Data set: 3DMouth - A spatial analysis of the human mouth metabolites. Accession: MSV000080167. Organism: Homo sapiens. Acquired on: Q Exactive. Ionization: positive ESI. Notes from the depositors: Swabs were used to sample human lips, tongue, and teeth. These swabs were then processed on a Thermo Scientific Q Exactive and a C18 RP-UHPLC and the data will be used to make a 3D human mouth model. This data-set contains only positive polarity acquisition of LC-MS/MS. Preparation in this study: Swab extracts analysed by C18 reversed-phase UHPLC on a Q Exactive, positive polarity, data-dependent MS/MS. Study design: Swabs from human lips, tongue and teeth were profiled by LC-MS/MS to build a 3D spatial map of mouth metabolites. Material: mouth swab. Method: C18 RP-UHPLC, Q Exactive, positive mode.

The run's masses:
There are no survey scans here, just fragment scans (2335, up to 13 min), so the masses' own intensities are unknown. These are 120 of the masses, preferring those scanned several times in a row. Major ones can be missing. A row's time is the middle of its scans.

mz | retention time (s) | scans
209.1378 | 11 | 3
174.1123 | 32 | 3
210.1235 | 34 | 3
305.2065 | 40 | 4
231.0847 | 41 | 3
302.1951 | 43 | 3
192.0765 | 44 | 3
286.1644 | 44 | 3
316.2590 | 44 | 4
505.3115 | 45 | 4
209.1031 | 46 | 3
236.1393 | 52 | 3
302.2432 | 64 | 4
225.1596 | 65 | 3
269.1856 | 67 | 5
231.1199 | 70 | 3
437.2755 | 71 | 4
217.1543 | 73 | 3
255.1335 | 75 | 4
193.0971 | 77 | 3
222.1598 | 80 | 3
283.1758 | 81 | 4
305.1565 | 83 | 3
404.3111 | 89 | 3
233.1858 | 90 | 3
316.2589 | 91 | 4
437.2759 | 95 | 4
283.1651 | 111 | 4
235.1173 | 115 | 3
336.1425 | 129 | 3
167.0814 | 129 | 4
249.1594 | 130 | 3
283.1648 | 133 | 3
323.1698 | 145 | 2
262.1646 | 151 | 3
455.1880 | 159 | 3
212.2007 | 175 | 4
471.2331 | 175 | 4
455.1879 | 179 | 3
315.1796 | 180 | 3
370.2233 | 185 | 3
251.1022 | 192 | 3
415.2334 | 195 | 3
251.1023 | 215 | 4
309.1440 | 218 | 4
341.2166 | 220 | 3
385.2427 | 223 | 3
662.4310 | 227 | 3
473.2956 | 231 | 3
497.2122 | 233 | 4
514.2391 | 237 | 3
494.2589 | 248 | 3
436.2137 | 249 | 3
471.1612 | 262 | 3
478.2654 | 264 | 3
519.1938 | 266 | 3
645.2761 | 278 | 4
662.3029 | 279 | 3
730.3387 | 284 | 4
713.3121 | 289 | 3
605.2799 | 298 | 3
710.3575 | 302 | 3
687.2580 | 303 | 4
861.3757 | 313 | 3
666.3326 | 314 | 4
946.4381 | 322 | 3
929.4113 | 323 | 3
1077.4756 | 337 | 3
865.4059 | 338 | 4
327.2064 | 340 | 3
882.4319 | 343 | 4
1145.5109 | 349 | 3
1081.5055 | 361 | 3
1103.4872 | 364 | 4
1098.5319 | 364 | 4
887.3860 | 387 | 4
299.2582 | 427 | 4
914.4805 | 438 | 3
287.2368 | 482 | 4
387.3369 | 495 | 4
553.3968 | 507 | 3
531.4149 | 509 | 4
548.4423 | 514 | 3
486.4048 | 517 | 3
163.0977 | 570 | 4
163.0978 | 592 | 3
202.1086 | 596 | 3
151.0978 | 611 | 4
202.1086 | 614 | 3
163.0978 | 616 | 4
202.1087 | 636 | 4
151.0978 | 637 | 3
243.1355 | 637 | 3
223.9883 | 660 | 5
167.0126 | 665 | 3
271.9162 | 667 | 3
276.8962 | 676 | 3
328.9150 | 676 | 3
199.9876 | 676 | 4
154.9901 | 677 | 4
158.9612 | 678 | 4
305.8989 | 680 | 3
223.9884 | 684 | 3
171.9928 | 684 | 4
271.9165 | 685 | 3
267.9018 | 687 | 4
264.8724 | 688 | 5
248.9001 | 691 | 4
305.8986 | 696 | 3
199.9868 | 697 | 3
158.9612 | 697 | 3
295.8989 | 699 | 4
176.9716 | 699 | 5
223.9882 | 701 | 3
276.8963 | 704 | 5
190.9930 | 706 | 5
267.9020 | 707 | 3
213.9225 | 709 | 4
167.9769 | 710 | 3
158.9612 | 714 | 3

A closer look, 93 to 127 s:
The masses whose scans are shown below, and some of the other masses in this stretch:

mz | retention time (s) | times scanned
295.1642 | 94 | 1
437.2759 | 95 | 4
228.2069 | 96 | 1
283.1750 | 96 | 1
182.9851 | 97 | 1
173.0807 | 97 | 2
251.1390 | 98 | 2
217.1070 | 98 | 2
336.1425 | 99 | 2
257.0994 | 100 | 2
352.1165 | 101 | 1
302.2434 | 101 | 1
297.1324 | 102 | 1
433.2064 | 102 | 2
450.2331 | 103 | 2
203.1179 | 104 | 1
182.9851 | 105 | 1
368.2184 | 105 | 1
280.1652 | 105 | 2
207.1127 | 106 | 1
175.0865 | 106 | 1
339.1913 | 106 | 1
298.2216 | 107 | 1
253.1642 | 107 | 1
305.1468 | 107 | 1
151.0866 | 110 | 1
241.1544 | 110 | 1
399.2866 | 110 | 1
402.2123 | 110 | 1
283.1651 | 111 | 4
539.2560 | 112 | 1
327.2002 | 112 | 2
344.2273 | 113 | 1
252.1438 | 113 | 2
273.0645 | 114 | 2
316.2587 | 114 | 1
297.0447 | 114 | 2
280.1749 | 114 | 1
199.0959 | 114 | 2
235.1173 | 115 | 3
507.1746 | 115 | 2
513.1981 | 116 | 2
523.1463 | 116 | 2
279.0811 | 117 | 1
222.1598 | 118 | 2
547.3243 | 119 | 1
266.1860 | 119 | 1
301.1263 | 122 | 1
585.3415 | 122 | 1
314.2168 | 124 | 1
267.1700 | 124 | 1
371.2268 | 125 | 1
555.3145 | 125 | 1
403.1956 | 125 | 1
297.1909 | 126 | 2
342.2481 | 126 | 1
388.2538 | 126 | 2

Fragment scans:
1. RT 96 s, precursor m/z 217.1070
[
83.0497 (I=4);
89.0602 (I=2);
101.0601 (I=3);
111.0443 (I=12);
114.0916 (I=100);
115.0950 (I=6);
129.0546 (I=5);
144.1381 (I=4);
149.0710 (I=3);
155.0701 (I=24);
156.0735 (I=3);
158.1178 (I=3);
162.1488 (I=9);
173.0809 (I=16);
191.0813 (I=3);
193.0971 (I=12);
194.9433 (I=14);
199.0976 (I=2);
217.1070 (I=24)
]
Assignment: Ion formula probably C10H17O5+. Some main peaks are unassigned, so the spectrum may be mixed.

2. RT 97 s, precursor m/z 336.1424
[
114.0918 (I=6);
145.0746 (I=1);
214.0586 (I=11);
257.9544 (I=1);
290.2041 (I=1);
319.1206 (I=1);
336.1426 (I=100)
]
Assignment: Ion formula probably C16H19N5NaO2+. This scan alone may not settle the call.
Assigned peaks:
- 114.0918 C6H12NO+
- 145.0746 C7H10N2Na+
- 214.0586 C9H9N3NaO2+
- 336.1426 C16H19N5NaO2+ precursor

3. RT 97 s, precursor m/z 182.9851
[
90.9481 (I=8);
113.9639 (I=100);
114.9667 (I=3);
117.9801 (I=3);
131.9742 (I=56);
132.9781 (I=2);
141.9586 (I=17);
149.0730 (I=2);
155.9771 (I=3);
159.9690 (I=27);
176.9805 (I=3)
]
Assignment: Likely inorganic or metal-containing ion.

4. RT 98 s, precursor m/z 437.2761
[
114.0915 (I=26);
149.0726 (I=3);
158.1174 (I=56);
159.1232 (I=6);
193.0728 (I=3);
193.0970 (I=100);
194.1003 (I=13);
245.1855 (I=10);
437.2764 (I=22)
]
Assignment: Ion formula probably C22H37N4O5+.
Assigned peaks:
- 114.0915 C6H12NO+
- 158.1174 C8H16NO2+
- 193.0970 C10H13N2O2+
- 245.1855 C12H25N2O3+
- 437.2764 C22H37N4O5+ precursor

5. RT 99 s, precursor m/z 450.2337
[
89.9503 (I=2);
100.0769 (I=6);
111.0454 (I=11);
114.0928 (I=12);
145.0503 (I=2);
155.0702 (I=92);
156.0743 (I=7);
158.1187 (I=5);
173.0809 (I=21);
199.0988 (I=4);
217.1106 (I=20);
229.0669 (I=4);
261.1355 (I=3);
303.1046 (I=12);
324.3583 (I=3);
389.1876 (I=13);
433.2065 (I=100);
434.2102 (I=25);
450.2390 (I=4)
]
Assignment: Ion formula C20H36NO10+; adduct and structure open.
Assigned peaks:
- 158.1187 C8H16NO2+
- 173.0809 C8H13O4+
- 217.1106 C13H15NO2+•
- 433.2065 C20H33O10+
- 450.2390 C20H36NO10+ precursor

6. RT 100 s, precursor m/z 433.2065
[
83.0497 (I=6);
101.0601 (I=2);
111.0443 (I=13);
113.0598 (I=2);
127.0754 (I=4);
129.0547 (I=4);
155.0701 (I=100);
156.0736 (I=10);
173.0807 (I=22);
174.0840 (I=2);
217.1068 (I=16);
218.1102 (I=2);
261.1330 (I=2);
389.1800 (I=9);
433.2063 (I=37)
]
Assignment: [M+H]+ of C20H32O10; best candidate, uncertain: 1,4,7,14,17,20-hexaoxacyclohexacosane-8,13,21,26-tetrone, O=C1CCCCC(=O)OCCOCCOC(=O)CCCCC(=O)OCCOCCO1.
Candidates for C20H32O10 [M+H]+, with the chance of each:
- 67% 1,4,7,14,17,20-hexaoxacyclohexacosane-8,13,21,26-tetrone, O=C1CCCCC(=O)OCCOCCOC(=O)CCCCC(=O)OCCOCCO1
- 33% none of these
Assigned peaks:
- 83.0497 C5H7O+
- 111.0443 C6H7O2+
- 127.0754 C7H11O2+
- 129.0547 C6H9O3+
- 173.0807 C8H13O4+
- 217.1068 C10H17O5+
- 389.1800 C18H29O9+
- 433.2063 C20H33O10+ precursor

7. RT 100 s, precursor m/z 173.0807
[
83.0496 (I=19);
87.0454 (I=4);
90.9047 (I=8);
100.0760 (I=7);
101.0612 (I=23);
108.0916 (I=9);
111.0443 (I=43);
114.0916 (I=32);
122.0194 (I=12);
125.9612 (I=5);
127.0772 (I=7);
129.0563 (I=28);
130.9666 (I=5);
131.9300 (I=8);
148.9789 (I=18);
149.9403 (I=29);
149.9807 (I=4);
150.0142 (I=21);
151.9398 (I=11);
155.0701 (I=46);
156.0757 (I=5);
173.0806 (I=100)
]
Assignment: Ion formula probably C8H13O4+. May be an in-source fragment.

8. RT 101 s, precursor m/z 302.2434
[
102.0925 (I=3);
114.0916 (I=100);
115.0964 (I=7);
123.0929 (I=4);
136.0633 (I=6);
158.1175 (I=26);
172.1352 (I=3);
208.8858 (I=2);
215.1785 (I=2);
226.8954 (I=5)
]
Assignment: Candidate ion formulas, none certain: C15H32N3O3+ 0.39. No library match.

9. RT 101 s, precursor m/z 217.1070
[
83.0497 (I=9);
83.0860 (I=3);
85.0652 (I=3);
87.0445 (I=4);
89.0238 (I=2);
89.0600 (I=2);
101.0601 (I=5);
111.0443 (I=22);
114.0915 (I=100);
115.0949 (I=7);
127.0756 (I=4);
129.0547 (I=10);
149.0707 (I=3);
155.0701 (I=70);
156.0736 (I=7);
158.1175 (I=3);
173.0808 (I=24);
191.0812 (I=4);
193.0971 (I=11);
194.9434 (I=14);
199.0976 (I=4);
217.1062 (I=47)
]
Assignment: Ion formula probably C10H17O5+. Class: Carboxylic acids and derivatives.
Assigned peaks:
- 83.0497 C5H7O+
- 101.0601 C5H9O2+
- 111.0443 C6H7O2+
- 129.0547 C6H9O3+
- 173.0808 C8H13O4+
- 199.0976 C10H15O4+
- 217.1062 C10H17O5+ precursor

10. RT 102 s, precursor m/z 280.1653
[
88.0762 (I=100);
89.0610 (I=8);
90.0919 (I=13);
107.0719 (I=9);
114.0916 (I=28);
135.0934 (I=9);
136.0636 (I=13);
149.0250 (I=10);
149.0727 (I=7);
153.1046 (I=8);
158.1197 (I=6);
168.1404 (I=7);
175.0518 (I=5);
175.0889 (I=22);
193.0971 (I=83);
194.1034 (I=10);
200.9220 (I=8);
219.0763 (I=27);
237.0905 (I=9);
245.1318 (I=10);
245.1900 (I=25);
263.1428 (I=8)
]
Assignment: Low-mass fragments fit 90.0919 C4H12NO+, 88.0762 C4H10NO+. No formula scored well. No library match.

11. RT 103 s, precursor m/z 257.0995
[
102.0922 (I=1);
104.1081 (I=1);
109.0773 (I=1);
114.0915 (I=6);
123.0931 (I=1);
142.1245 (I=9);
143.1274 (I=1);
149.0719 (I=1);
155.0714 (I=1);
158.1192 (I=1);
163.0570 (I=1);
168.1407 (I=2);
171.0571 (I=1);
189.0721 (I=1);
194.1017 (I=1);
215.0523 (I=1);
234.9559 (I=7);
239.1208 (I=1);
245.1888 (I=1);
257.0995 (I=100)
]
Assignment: Ion formula probably C10H18NaO6+. This ion alone may not settle the call.

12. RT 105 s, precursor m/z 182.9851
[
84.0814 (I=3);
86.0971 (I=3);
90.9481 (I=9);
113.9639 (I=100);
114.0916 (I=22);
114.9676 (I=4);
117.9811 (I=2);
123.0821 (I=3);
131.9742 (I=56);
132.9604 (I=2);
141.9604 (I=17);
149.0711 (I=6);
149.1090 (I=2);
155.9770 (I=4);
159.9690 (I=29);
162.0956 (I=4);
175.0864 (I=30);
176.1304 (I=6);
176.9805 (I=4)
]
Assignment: Likely inorganic or metal-containing ion.

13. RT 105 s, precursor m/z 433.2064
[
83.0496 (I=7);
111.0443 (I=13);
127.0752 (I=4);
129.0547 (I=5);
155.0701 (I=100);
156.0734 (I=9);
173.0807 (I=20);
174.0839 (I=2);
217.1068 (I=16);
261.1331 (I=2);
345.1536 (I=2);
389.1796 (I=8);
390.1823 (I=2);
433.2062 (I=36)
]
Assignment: [M+H]+ of C20H32O10; best candidate, uncertain: 1,4,7,14,17,20-hexaoxacyclohexacosane-8,13,21,26-tetrone, O=C1CCCCC(=O)OCCOCCOC(=O)CCCCC(=O)OCCOCCO1.
Candidates for C20H32O10 [M+H]+, with the chance of each:
- 67% 1,4,7,14,17,20-hexaoxacyclohexacosane-8,13,21,26-tetrone, O=C1CCCCC(=O)OCCOCCOC(=O)CCCCC(=O)OCCOCCO1
- 33% none of these
Assigned peaks:
- 83.0496 C5H7O+
- 111.0443 C6H7O2+
- 129.0547 C6H9O3+
- 173.0807 C8H13O4+
- 217.1068 C10H17O5+
- 389.1796 C18H29O9+
- 433.2062 C20H33O10+ precursor

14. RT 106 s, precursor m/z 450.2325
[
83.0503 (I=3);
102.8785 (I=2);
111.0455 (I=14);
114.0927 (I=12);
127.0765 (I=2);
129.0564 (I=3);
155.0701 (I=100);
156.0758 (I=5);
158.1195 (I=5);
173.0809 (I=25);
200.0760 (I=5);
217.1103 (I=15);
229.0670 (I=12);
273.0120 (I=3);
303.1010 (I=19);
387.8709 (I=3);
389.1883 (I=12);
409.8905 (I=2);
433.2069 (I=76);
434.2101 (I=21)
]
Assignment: [M+NH4]+ of C20H32O10; best candidate, uncertain: 1,4,7,14,17,20-hexaoxacyclohexacosane-8,13,21,26-tetrone, O=C1CCCCC(=O)OCCOCCOC(=O)CCCCC(=O)OCCOCCO1. Class: Carboxylic acids and derivatives. This scan alone may not settle the call.
Candidates for C20H32O10 [M+NH4]+, with the chance of each:
- 52% 1,4,7,14,17,20-hexaoxacyclohexacosane-8,13,21,26-tetrone, O=C1CCCCC(=O)OCCOCCOC(=O)CCCCC(=O)OCCOCCO1
- 48% none of these
Assigned peaks:
- 173.0809 C8H13O4+
- 200.0760 C5H14NO7+
- 217.1103 C13H15NO2+•
- 433.2069 C20H33O10+

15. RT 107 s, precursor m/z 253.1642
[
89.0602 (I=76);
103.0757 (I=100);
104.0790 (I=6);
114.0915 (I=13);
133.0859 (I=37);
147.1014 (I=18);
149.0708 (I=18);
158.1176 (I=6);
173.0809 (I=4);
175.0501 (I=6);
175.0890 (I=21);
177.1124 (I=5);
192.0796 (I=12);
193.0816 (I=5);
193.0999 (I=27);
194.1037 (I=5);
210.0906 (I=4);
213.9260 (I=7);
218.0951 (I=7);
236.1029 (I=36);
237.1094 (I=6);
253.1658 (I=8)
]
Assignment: C11H25O6+; most likely C11H24O6 as [M+H]+. No structure assigned.
Candidates for C11H24O6 [M+H]+, with the chance of each:
- 19% 2,5,8,11,14-Pentaoxahexadecan-16-ol, COCCOCCOCCOCCOCCO
- 81% none of these
Assigned peaks:
- 89.0602 C4H9O2+
- 103.0757 C5H11O2+
- 133.0859 C6H13O3+
- 147.1014 C7H15O3+
- 173.0809 C8H13O4+
- 177.1124 C8H17O4+
- 253.1658 C11H25O6+ precursor

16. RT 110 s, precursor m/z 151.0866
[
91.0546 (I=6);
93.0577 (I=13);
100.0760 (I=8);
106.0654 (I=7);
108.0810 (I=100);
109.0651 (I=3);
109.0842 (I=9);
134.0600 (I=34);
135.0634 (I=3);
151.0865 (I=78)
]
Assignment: C8H11N2O+; most likely C8H10N2O as [M+H]+. No structure assigned.
Candidates for C8H10N2O [M+H]+, with the chance of each:
- 16% (4-methylphenyl)urea, Cc1ccc(NC(N)=O)cc1
- 5% (3-methylphenyl)urea, Cc1cccc(NC(N)=O)c1
- 5% (2-methylphenyl)urea, Cc1ccccc1NC(N)=O
- 74% none of these
Assigned peaks:
- 91.0546 C7H7+
- 93.0577 C6H7N+•
- 106.0654 C7H8N+
- 108.0810 C7H10N+
- 134.0600 C8H8NO+
- 151.0865 C8H11N2O+ precursor

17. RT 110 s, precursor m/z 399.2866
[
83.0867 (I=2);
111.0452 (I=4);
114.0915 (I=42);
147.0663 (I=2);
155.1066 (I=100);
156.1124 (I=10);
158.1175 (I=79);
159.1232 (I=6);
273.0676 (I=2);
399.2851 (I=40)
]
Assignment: Ion formula probably C21H39N2O5+.
Assigned peaks:
- 111.0452 C6H7O2+
- 114.0915 C6H12NO+
- 155.1066 C9H15O2+
- 158.1175 C8H16NO2+
- 399.2851 C21H39N2O5+ precursor

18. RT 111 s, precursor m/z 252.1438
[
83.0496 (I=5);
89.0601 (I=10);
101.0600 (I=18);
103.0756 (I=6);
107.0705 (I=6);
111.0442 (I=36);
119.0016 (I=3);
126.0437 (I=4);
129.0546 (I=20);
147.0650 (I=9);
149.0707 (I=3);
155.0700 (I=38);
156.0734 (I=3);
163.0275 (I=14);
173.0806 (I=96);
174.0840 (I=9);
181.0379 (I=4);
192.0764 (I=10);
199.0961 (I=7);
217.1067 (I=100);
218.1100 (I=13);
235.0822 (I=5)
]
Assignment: Tentatively 6-[2-(2-hydroxyethoxy)ethoxy]-6-oxohexanoic acid, O=C(O)CCCCC(=O)OCCOCCO or a related isomer (C10H18O6, [M+NH4]+).
Candidates for C10H18O6 [M+NH4]+, with the chance of each:
- 41% 6-[2-(2-hydroxyethoxy)ethoxy]-6-oxohexanoic acid, O=C(O)CCCCC(=O)OCCOCCO
- 22% bis(2-hydroxyethyl) hexanedioate, O=C(CCCCC(=O)OCCO)OCCO
- 4% bis(2-hydroxyethyl) 3-methylpentanedioate, CC(CC(=O)OCCO)CC(=O)OCCO
- 33% none of these
Assigned peaks:
- 83.0496 C5H7O+
- 89.0601 C4H9O2+
- 101.0600 C5H9O2+
- 103.0756 C5H11O2+
- 107.0705 C4H11O3+
- 111.0442 C6H7O2+
- 129.0546 C6H9O3+
- 147.0650 C6H11O4+
- 173.0806 C8H13O4+
- 199.0961 C10H15O4+
- 217.1067 C10H17O5+

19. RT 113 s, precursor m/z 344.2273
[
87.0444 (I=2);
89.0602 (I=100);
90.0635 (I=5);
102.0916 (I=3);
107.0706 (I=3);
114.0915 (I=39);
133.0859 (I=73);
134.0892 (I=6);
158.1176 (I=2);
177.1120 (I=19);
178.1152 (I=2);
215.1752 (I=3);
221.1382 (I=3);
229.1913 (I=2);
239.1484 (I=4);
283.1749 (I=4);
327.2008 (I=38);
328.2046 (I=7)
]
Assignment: Ion formula C14H34NO8+; adduct and structure open.
Assigned peaks:
- 89.0602 C4H9O2+
- 133.0859 C6H13O3+
- 177.1120 C8H17O4+
- 327.2008 C14H31O8+

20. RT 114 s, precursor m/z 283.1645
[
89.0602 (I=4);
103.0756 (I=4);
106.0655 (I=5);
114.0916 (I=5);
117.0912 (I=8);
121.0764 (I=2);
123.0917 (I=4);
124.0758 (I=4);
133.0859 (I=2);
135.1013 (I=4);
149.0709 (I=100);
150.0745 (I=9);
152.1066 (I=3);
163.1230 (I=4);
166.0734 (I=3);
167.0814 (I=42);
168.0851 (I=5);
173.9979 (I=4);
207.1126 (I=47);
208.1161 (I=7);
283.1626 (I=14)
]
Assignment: C14H23N2O4+; most likely C14H22N2O4 as [M+H]+. No structure assigned.
Assigned peaks:
- 106.0655 C7H8N+
- 114.0916 C6H12NO+
- 117.0912 C6H13O2+
- 123.0917 C7H11N2+
- 124.0758 C7H10NO+
- 149.0709 C8H9N2O+
- 163.1230 C10H15N2+
- 167.0814 C8H11N2O2+
- 207.1126 C11H15N2O2+
- 283.1626 C14H23N2O4+ precursor

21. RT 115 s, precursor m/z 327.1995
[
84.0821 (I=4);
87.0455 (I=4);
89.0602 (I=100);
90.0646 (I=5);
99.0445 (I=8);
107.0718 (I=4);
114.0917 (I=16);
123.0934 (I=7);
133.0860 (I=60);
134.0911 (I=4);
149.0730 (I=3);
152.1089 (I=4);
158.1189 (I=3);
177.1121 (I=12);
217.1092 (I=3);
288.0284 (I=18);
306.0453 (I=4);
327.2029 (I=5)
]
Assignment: [M+H]+ of C14H30O8, probably heptaethylene glycol, OCCOCCOCCOCCOCCOCCOCCO. This scan alone may not settle the call.
Candidates for C14H30O8 [M+H]+, with the chance of each:
- 78% heptaethylene glycol, OCCOCCOCCOCCOCCOCCOCCO
- 22% none of these
Assigned peaks:
- 89.0602 C4H9O2+ from *CCOCCO
- 99.0445 C5H7O2+
- 133.0860 C6H13O3+ from *CCOCCOCCO
- 177.1121 C8H17O4+ from *CCOCCOCCOCCO
- 327.2029 C14H31O8+ precursor

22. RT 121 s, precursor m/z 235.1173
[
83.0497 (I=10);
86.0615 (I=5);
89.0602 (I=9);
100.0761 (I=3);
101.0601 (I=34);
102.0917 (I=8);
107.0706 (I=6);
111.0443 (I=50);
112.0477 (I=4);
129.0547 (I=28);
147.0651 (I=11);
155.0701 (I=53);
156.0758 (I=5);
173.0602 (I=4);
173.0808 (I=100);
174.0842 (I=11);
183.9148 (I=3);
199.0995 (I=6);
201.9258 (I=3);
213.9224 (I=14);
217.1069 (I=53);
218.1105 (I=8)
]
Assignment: Comes out with scan 18, and together they fit one molecule, C10H18O6, as [M+NH4]+ there and [M+H]+ here. So this ion is probably C10H19O6+.
Candidates for C10H18O6 [M+H]+, with the chance of each:
- 51% 6-[2-(2-hydroxyethoxy)ethoxy]-6-oxohexanoic acid, O=C(O)CCCCC(=O)OCCOCCO
- 18% bis(2-hydroxyethyl) hexanedioate, O=C(CCCCC(=O)OCCO)OCCO
- 31% none of these
Assigned peaks:
- 83.0497 C5H7O+
- 89.0602 C4H9O2+
- 101.0601 C5H9O2+
- 107.0706 C4H11O3+
- 111.0443 C6H7O2+
- 129.0547 C6H9O3+
- 147.0651 C6H11O4+
- 173.0808 C8H13O4+
- 217.1069 C10H17O5+

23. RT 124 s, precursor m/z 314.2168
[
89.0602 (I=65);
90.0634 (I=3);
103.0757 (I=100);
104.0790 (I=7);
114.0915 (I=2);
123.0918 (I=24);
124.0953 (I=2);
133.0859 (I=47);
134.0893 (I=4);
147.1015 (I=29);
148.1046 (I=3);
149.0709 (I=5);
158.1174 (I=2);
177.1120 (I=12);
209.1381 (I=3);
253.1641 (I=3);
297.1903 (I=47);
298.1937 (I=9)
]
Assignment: C13H32NO7+; most likely C13H28O7 as [M+NH4]+. No structure assigned.
Candidates for C13H28O7 [M+NH4]+, with the chance of each:
- 50% hexaethylene glycol monomethyl ether, COCCOCCOCCOCCOCCOCCO
- 50% none of these
Assigned peaks:
- 89.0602 C4H9O2+
- 103.0757 C5H11O2+
- 133.0859 C6H13O3+
- 147.1015 C7H15O3+
- 297.1903 C13H29O7+

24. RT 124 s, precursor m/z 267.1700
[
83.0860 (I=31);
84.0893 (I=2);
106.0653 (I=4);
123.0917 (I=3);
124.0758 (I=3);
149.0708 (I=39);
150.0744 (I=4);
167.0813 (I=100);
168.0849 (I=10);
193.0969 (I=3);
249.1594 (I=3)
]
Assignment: Ion formula probably C14H23N2O3+.
Assigned peaks:
- 83.0860 C6H11+
- 149.0708 C8H9N2O+
- 167.0813 C8H11N2O2+

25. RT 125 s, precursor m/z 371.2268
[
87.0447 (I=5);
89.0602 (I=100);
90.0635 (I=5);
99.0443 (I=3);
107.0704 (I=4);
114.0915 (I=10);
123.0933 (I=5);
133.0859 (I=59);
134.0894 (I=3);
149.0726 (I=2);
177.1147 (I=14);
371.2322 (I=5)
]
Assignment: Octaethylene glycol, OCCOCCOCCOCCOCCOCCOCCOCCO; C16H34O9, [M+H]+. No standard was run.
Candidates for C16H34O9 [M+H]+, with the chance of each:
- 91% Octaethylene glycol, OCCOCCOCCOCCOCCOCCOCCOCCO
- 9% none of these
Assigned peaks:
- 87.0447 C4H7O2+
- 89.0602 C4H9O2+ from *CCOCCO
- 133.0859 C6H13O3+ from *CCOCCOCCO
- 371.2322 C16H35O9+ precursor

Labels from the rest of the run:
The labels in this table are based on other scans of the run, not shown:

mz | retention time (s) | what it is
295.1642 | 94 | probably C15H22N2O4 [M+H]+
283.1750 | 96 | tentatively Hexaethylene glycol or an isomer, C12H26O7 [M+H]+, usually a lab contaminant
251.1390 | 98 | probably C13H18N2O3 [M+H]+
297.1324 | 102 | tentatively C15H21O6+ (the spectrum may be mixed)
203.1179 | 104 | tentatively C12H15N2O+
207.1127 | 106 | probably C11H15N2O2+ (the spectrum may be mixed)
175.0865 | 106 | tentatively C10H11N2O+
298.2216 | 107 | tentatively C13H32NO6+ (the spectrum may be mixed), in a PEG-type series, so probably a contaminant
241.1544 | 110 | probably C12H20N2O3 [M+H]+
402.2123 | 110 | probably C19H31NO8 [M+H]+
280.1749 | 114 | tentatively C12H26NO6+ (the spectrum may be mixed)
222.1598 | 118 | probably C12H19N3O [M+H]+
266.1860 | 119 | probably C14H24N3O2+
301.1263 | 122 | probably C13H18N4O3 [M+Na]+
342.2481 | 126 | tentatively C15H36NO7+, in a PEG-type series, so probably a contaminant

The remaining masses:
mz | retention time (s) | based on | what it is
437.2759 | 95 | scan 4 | tentatively C22H37N4O5+
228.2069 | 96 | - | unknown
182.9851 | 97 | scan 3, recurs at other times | probably an inorganic or metal-containing ion (perhaps background, or a peak's tail)
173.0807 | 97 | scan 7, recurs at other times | tentatively C8H13O4+ (perhaps background, or a peak's tail)
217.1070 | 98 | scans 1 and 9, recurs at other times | tentatively C10H17O5+ (the spectrum may be mixed) (perhaps background, or a peak's tail)
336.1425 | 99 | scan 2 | tentatively C16H19N5NaO2+
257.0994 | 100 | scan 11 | tentatively C10H18NaO6+
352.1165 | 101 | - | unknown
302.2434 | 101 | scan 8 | unknown
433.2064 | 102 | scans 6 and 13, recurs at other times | tentatively 1,4,7,14,17,20-hexaoxacyclohexacosane-8,13,21,26-tetrone, C20H32O10 [M+H]+, usually a lab contaminant (perhaps background, or a peak's tail)
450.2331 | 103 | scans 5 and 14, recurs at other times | tentatively 1,4,7,14,17,20-hexaoxacyclohexacosane-8,13,21,26-tetrone, C20H32O10 [M+NH4]+, usually a lab contaminant (perhaps background, or a peak's tail)
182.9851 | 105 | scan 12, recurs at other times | probably an inorganic or metal-containing ion (perhaps background, or a peak's tail)
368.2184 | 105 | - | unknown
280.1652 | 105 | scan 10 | unknown
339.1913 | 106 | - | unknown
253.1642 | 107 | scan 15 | probably C11H24O6 [M+H]+, in a PEG-type series, so probably a contaminant
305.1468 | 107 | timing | probably [M+Na]+ of the molecule that gives 283.1651 (C14H22N2O4)
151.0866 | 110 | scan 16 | probably C8H10N2O [M+H]+
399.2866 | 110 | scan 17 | tentatively C21H39N2O5+
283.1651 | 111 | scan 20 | probably C14H22N2O4 [M+H]+
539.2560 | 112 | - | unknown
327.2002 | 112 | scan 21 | likely heptaethylene glycol, C14H30O8 [M+H]+, usually a lab contaminant
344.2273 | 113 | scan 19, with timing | probably [M+NH4]+ of the molecule that gives 327.2002 (likely heptaethylene glycol), usually a lab contaminant
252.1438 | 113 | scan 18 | tentatively 6-[2-(2-hydroxyethoxy)ethoxy]-6-oxohexanoic acid or an isomer, C10H18O6 [M+NH4]+, usually a lab contaminant
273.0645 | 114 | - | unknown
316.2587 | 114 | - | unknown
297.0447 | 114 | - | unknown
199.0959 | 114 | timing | probably [M+H-2H2O]+ of the molecule that gives 252.1438 (C10H18O6), usually a lab contaminant
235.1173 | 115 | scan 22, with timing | probably [M+H]+ of the molecule that gives 252.1438 (C10H18O6), usually a lab contaminant
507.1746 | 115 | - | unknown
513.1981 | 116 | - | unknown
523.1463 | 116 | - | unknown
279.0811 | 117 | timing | probably [M+2Na-H]+ of the molecule that gives 252.1438 (C10H18O6), usually a lab contaminant
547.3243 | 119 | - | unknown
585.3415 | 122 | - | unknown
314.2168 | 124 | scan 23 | probably C13H28O7 [M+NH4]+, in a PEG-type series, so probably a contaminant
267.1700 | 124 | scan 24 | tentatively C14H23N2O3+
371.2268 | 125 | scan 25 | Octaethylene glycol, C16H34O9 [M+H]+, usually a lab contaminant
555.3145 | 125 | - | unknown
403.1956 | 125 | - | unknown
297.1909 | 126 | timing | probably [M+H]+ of the molecule that gives 314.2168 (C13H28O7), in a PEG-type series, so probably a contaminant
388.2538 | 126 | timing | probably [M+NH4]+ of the molecule that gives 371.2268 (Octaethylene glycol), usually a lab contaminant

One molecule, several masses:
- At 111 s, 2 masses probably come from one molecule, C14H22N2O4: 283.1651 [M+H]+ and 305.1468 [M+Na]+.
- At 112 s, 2 masses probably come from one molecule, likely heptaethylene glycol (C14H30O8), usually a lab contaminant: 327.2002 [M+H]+ and 344.2273 [M+NH4]+.
- At 113 s, 4 masses probably come from one molecule, tentatively 6-[2-(2-hydroxyethoxy)ethoxy]-6-oxohexanoic acid or an isomer (C10H18O6), usually a lab contaminant: 252.1438 [M+NH4]+, 235.1173 [M+H]+, 199.0959 [M+H-2H2O]+ and 279.0811 [M+2Na-H]+.
- At 124 s, 2 masses probably come from one molecule, C13H28O7, in a PEG-type series, so probably a contaminant: 314.2168 [M+NH4]+ and 297.1909 [M+H]+.
- At 125 s, 2 masses probably come from one molecule, Octaethylene glycol (C16H34O9), usually a lab contaminant: 371.2268 [M+H]+ and 388.2538 [M+NH4]+.